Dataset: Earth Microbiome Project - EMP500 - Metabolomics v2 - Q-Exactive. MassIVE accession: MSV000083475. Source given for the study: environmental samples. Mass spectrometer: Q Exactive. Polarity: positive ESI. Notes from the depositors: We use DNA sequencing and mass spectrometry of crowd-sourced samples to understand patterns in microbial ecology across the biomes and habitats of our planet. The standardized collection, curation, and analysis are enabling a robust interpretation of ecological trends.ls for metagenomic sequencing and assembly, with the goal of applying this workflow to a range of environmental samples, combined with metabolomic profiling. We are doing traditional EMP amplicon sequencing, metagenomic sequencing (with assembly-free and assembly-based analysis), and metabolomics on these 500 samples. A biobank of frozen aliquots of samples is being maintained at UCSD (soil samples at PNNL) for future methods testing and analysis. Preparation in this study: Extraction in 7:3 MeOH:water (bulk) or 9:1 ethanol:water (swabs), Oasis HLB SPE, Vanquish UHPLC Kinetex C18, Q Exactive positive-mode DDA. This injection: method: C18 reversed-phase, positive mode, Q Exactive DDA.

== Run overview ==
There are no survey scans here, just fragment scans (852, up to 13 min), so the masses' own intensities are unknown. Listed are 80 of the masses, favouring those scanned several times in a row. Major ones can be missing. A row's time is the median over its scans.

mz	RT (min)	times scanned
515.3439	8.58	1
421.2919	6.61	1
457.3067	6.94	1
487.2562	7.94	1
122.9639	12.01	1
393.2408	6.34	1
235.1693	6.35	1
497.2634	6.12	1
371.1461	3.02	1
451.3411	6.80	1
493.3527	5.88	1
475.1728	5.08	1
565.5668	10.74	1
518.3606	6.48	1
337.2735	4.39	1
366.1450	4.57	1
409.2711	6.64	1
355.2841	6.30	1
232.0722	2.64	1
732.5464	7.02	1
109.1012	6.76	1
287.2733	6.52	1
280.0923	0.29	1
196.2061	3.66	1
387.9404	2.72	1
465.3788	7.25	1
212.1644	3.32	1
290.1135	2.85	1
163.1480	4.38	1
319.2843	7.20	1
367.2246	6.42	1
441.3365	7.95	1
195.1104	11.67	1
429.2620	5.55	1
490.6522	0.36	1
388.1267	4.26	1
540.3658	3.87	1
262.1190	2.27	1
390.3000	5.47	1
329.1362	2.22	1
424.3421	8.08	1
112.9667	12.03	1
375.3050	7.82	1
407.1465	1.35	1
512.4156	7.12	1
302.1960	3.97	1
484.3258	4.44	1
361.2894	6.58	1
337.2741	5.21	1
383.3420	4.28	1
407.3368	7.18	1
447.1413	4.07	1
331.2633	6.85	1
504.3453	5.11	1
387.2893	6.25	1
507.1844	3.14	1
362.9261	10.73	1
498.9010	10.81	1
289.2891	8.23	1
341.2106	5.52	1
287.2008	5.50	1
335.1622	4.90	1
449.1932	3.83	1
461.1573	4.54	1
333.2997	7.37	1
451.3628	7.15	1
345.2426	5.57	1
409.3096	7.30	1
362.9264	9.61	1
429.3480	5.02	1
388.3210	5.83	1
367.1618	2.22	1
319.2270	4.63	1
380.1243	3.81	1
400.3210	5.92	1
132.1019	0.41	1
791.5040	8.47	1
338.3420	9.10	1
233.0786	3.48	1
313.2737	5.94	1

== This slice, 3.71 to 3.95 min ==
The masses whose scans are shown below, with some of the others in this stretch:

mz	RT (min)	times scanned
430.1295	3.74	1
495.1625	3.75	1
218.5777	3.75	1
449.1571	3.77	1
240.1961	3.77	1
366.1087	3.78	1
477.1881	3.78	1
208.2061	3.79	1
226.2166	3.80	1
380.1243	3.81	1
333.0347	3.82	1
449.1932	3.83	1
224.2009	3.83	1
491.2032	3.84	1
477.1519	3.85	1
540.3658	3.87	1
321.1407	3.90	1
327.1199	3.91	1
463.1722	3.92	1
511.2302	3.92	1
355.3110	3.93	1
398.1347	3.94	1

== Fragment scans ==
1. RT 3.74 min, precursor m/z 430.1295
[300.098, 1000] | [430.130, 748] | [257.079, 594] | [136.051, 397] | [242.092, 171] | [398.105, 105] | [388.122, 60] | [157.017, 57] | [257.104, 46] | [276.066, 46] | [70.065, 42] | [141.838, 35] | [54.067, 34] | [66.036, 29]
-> No confident formula. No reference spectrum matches.

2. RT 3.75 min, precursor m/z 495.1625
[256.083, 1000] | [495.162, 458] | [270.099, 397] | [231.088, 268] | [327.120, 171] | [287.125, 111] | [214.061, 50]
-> No confident formula. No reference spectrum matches.

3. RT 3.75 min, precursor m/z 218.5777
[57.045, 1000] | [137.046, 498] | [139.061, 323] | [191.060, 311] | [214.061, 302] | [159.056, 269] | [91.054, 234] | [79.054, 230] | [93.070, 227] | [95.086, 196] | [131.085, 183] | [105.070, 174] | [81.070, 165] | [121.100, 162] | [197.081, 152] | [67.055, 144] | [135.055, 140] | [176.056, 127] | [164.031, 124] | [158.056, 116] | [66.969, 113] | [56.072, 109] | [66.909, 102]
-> No confident formula. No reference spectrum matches.

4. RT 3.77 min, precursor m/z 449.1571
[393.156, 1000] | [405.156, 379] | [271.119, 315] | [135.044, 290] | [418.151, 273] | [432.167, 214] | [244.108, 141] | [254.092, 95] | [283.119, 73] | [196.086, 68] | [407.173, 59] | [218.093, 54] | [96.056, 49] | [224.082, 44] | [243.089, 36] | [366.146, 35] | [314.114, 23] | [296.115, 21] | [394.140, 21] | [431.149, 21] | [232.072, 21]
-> C22H21N6O5+; most likely C22H20N6O5 as [M+H]+. No structure assigned. This scan alone may not settle the call.
Peak formulas, by exact mass:
m/z 393.156 C21H21N4O4+ (loss of CN2O)
m/z 283.119 C15H15N4O2+ (loss of C7H6N2O3)
m/z 271.119 C14H15N4O2+ (loss of C8H6N2O3)
m/z 254.092 C14H12N3O2+ (loss of C8H9N3O3)
m/z 244.108 C13H14N3O2+
m/z 224.082 C13H10N3O+
m/z 218.093 C11H12N3O2+
m/z 196.086 C12H10N3+
m/z 135.044 C8H7O2+
m/z 96.056 C4H6N3+

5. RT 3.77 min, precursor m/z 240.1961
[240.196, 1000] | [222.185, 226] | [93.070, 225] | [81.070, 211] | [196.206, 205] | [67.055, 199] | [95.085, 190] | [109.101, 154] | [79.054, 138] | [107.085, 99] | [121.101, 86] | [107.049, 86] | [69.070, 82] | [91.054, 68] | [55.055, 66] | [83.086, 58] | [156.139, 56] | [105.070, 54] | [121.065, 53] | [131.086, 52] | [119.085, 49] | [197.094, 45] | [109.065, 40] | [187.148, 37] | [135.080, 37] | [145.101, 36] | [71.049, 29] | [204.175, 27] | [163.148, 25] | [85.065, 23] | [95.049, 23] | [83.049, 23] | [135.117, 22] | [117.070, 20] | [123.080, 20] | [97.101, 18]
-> The ion is C14H26NO2+.
Peak formulas, by exact mass:
m/z 240.196 C14H26NO2+ (precursor)
m/z 222.185 C14H24NO+ (loss of H2O)
m/z 204.175 C14H22N+ (loss of 2 H2O)
m/z 196.206 C13H26N+ (loss of CO2)
m/z 187.148 C14H19+ (loss of 2 H2O + NH3)
m/z 163.148 C12H19+ (loss of C2H7NO2)
m/z 156.139 C9H18NO+ (loss of C5H8O)
m/z 145.101 C11H13+
m/z 135.117 C10H15+ (loss of C4H11NO2)
m/z 131.086 C10H11+
m/z 123.080 C8H11O+ (loss of C6H15NO)
m/z 121.065 C8H9O+
m/z 119.085 C9H11+
m/z 117.070 C9H9+
m/z 109.101 C8H13+ (loss of C6H13NO2)
m/z 109.065 C7H9O+ (loss of C7H17NO)
m/z 107.085 C8H11+ (loss of C6H15NO2)
m/z 107.049 C7H7O+
m/z 105.070 C8H9+
m/z 97.101 C7H13+ (loss of C7H13NO2)
m/z 95.085 C7H11+ (loss of C7H15NO2)
m/z 95.049 C6H7O+ (loss of C8H19NO)
m/z 93.070 C7H9+ (loss of C7H17NO2)
m/z 91.054 C7H7+
m/z 85.065 C5H9O+ (loss of C9H17NO)
m/z 83.086 C6H11+ (loss of C8H15NO2)
m/z 83.049 C5H7O+ (loss of C9H19NO)
m/z 81.070 C6H9+ (loss of C8H17NO2)
m/z 79.054 C6H7+ (loss of C8H19NO2)
m/z 71.049 C4H7O+ (loss of C10H19NO)
m/z 69.070 C5H9+ (loss of C9H17NO2)
m/z 67.055 C5H7+ (loss of C9H19NO2)
m/z 55.055 C4H7+ (loss of C10H19NO2)

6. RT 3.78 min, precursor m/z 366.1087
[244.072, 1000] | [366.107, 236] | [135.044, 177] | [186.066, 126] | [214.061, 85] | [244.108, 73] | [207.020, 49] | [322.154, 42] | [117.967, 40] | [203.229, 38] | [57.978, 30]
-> Formula candidates: C19H16N3O5+ 0.85. Top candidate: [M+H]+ of C19H15N3O5. Assuming C19H16N3O5+: assigned ions: 244.072 C12H10N3O3+, 214.061 C11H8N3O2+, 186.066 C10H8N3O+, 135.044 C8H7O2+. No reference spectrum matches.

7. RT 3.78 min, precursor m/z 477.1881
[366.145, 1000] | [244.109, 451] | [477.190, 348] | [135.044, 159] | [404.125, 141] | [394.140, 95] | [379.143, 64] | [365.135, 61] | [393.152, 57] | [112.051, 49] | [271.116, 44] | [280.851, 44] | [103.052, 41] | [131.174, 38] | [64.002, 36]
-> No confident formula. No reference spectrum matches.

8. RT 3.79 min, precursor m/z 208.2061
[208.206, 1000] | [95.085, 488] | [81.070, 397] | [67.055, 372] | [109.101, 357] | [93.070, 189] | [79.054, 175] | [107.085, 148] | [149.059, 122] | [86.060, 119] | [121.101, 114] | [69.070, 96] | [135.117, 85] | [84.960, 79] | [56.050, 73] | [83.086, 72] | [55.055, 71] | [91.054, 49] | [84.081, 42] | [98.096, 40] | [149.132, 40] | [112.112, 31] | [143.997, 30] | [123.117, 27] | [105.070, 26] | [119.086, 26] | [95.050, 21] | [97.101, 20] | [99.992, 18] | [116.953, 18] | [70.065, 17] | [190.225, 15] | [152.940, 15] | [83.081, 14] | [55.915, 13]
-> C14H26N+; most likely C14H25N as [M+H]+. No structure assigned.
Peak formulas, by exact mass:
m/z 208.206 C14H26N+ (precursor)
m/z 149.132 C11H17+ (loss of C3H9N)
m/z 135.117 C10H15+ (loss of C4H11N)
m/z 123.117 C9H15+ (loss of C5H11N)
m/z 112.112 C7H14N+ (loss of C7H12)
m/z 109.101 C8H13+ (loss of C6H13N)
m/z 107.085 C8H11+ (loss of C6H15N)
m/z 105.070 C8H9+
m/z 98.096 C6H12N+ (loss of C8H14)
m/z 97.101 C7H13+ (loss of C7H13N)
m/z 95.085 C7H11+ (loss of C7H15N)
m/z 93.070 C7H9+ (loss of C7H17N)
m/z 91.054 C7H7+
m/z 84.081 C5H10N+ (loss of C9H16)
m/z 83.086 C6H11+ (loss of C8H15N)
m/z 81.070 C6H9+ (loss of C8H17N)
m/z 79.054 C6H7+ (loss of C8H19N)
m/z 69.070 C5H9+ (loss of C9H17N)
m/z 67.055 C5H7+ (loss of C9H19N)
m/z 56.050 C3H6N+ (loss of C11H20)
m/z 55.055 C4H7+ (loss of C10H19N)

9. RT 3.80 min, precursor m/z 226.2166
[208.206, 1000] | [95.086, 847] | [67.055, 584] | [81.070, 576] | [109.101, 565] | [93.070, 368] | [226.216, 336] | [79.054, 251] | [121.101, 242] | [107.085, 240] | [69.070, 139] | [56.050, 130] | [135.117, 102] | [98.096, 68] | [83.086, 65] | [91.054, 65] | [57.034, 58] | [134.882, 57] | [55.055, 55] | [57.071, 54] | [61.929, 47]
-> C14H28NO+; most likely C14H27NO as [M+H]+. No structure assigned.
Peak formulas, by exact mass:
m/z 226.216 C14H28NO+ (precursor)
m/z 208.206 C14H26N+ (loss of H2O)
m/z 109.101 C8H13+ (loss of C6H15NO)
m/z 107.085 C8H11+
m/z 98.096 C6H12N+ (loss of C8H16O)
m/z 95.086 C7H11+ (loss of C7H17NO)
m/z 93.070 C7H9+
m/z 91.054 C7H7+
m/z 83.086 C6H11+ (loss of C8H17NO)
m/z 81.070 C6H9+ (loss of C8H19NO)
m/z 79.054 C6H7+
m/z 69.070 C5H9+ (loss of C9H19NO)
m/z 67.055 C5H7+ (loss of C9H21NO)
m/z 57.071 C4H9+ (loss of C10H19NO)
m/z 57.034 C3H5O+ (loss of C11H23N)
m/z 56.050 C3H6N+ (loss of C11H22O)
m/z 55.055 C4H7+ (loss of C10H21NO)

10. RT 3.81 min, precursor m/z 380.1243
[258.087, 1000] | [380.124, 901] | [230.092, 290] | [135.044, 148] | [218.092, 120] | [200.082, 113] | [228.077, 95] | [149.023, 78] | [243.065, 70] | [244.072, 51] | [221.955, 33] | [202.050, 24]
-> C20H18N3O5+; most likely C20H17N3O5 as [M+H]+. No structure assigned.
Peak formulas, by exact mass:
m/z 380.124 C20H18N3O5+ (precursor)
m/z 258.087 C13H12N3O3+ (loss of C7H6O2)
m/z 244.072 C12H10N3O3+ (loss of C8H8O2)
m/z 243.065 C14H11O4+ (loss of C6H7N3O)
m/z 230.092 C12H12N3O2+ (loss of C8H6O3)
m/z 228.077 C12H10N3O2+ (loss of C8H8O3)
m/z 218.092 C11H12N3O2+ (loss of C9H6O3)
m/z 200.082 C11H10N3O+ (loss of C9H8O4)
m/z 149.023 C8H5O3+
m/z 135.044 C8H7O2+

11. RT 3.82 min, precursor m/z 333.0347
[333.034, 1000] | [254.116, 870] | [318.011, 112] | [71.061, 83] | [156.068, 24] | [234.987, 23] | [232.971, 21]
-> C14H14BrN4O+; most likely C14H13BrN4O as [M+H]+. No structure assigned.
Peak formulas, by exact mass:
m/z 333.034 C14H14BrN4O+ (precursor)
m/z 318.011 C13H11BrN4O+•
m/z 254.116 C14H14N4O+•
m/z 71.061 C3H7N2+

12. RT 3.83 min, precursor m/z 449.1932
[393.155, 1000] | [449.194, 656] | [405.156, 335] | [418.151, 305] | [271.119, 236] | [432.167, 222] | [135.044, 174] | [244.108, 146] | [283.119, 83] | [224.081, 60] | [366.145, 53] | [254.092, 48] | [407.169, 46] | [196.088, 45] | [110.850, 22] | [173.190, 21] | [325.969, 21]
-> C23H25N6O4+; most likely C23H24N6O4 as [M+H]+. No structure assigned.
Peak formulas, by exact mass:
m/z 449.194 C23H25N6O4+ (precursor)
m/z 432.167 C23H22N5O4+ (loss of NH3)
m/z 418.151 C22H20N5O4+ (loss of CH5N)
m/z 405.156 C22H21N4O4+ (loss of CH4N2)
m/z 393.155 C21H21N4O4+ (loss of C2H4N2)
m/z 366.145 C20H20N3O4+ (loss of C3H5N3)
m/z 283.119 C15H15N4O2+ (loss of C8H10N2O2)
m/z 271.119 C14H15N4O2+ (loss of C9H10N2O2)
m/z 254.092 C14H12N3O2+ (loss of C9H13N3O2)
m/z 244.108 C13H14N3O2+
m/z 224.081 C13H10N3O+
m/z 196.088 C12H10N3+
m/z 135.044 C8H7O2+

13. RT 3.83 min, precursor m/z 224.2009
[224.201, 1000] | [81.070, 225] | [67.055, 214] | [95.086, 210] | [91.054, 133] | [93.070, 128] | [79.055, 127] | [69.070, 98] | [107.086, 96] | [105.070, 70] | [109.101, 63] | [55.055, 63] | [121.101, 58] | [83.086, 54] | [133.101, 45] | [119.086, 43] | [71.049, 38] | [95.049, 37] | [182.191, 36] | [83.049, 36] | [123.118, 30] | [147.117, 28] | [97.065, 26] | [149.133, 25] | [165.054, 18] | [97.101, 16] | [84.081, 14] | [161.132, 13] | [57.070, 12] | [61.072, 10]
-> The ion is C14H26NO+.
Peak formulas, by exact mass:
m/z 224.201 C14H26NO+ (precursor)
m/z 182.191 C12H24N+ (loss of C2H2O)
m/z 161.132 C12H17+
m/z 149.133 C11H17+ (loss of C3H9NO)
m/z 147.117 C11H15+
m/z 123.118 C9H15+ (loss of C5H11NO)
m/z 119.086 C9H11+
m/z 109.101 C8H13+ (loss of C6H13NO)
m/z 107.086 C8H11+ (loss of C6H15NO)
m/z 105.070 C8H9+
m/z 97.101 C7H13+ (loss of C7H13NO)
m/z 97.065 C6H9O+ (loss of C8H17N)
m/z 95.086 C7H11+ (loss of C7H15NO)
m/z 95.049 C6H7O+ (loss of C8H19N)
m/z 93.070 C7H9+ (loss of C7H17NO)
m/z 91.054 C7H7+
m/z 84.081 C5H10N+ (loss of C9H16O)
m/z 83.086 C6H11+ (loss of C8H15NO)
m/z 83.049 C5H7O+ (loss of C9H19N)
m/z 81.070 C6H9+ (loss of C8H17NO)
m/z 79.055 C6H7+ (loss of C8H19NO)
m/z 71.049 C4H7O+ (loss of C10H19N)
m/z 69.070 C5H9+ (loss of C9H17NO)
m/z 67.055 C5H7+ (loss of C9H19NO)
m/z 57.070 C4H9+ (loss of C10H17NO)
m/z 55.055 C4H7+ (loss of C10H19NO)

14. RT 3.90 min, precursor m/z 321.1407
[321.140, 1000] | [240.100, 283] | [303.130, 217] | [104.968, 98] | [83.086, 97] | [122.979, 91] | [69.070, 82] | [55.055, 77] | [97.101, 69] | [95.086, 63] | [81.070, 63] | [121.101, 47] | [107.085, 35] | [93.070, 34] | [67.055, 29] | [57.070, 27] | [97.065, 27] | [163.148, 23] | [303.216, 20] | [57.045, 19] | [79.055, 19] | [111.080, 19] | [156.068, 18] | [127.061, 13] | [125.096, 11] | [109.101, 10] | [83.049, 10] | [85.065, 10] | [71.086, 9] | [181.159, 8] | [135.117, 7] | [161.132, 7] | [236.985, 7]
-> Precursor loses H2O to 303.130. Low-mass fragments fit 111.080 C7H11O+, 107.085 C8H11+, 97.101 C7H13+, 97.065 C6H9O+, 95.086 C7H11+, 93.070 C7H9+, 83.086 C6H11+, 81.070 C6H9+, 79.055 C6H7+, 69.070 C5H9+, 67.055 C5H7+, 57.070 C4H9+, 57.045 C2H5N2+, 55.055 C4H7+. No confident formula. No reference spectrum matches.

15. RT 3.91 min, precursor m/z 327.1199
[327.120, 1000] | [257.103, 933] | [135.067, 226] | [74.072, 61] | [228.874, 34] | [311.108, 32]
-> Ion formula probably C17H20NaO5+. Another ion of the same compound would help confirm this.

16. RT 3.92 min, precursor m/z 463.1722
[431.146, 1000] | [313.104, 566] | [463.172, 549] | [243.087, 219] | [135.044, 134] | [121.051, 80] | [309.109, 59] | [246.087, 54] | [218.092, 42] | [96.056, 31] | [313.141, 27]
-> Precursor loses CH4O to 431.146. Low-mass fragments fit 121.051 C5H5N4+. Formula candidates: C23H23N6O5+ 0.32. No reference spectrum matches.

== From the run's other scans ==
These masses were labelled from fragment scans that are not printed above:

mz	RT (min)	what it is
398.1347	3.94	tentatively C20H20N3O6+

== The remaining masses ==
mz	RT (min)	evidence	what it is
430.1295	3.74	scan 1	unknown
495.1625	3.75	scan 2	unknown
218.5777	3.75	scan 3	unknown
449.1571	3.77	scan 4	probably C22H20N6O5 [M+H]+
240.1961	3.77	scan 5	C14H26NO2+
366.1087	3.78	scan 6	unknown
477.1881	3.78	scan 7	unknown
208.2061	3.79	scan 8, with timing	probably [M+H-H2O]+ of the molecule that gives 226.2166 (C14H27NO)
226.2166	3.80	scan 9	probably C14H27NO [M+H]+
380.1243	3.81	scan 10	probably C20H17N3O5 [M+H]+
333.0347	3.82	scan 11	probably C14H13BrN4O [M+H]+
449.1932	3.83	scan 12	probably C23H24N6O4 [M+H]+
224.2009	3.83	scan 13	C14H26NO+
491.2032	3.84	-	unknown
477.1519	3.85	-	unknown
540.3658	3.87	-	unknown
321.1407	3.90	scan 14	unknown
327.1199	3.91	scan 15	tentatively C17H20NaO5+
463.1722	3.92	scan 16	unknown
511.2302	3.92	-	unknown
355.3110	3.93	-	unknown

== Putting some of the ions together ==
- At 3.80 min, 2 masses probably come from one molecule, C14H27NO: 226.2166 [M+H]+ and 208.2061 [M+H-H2O]+.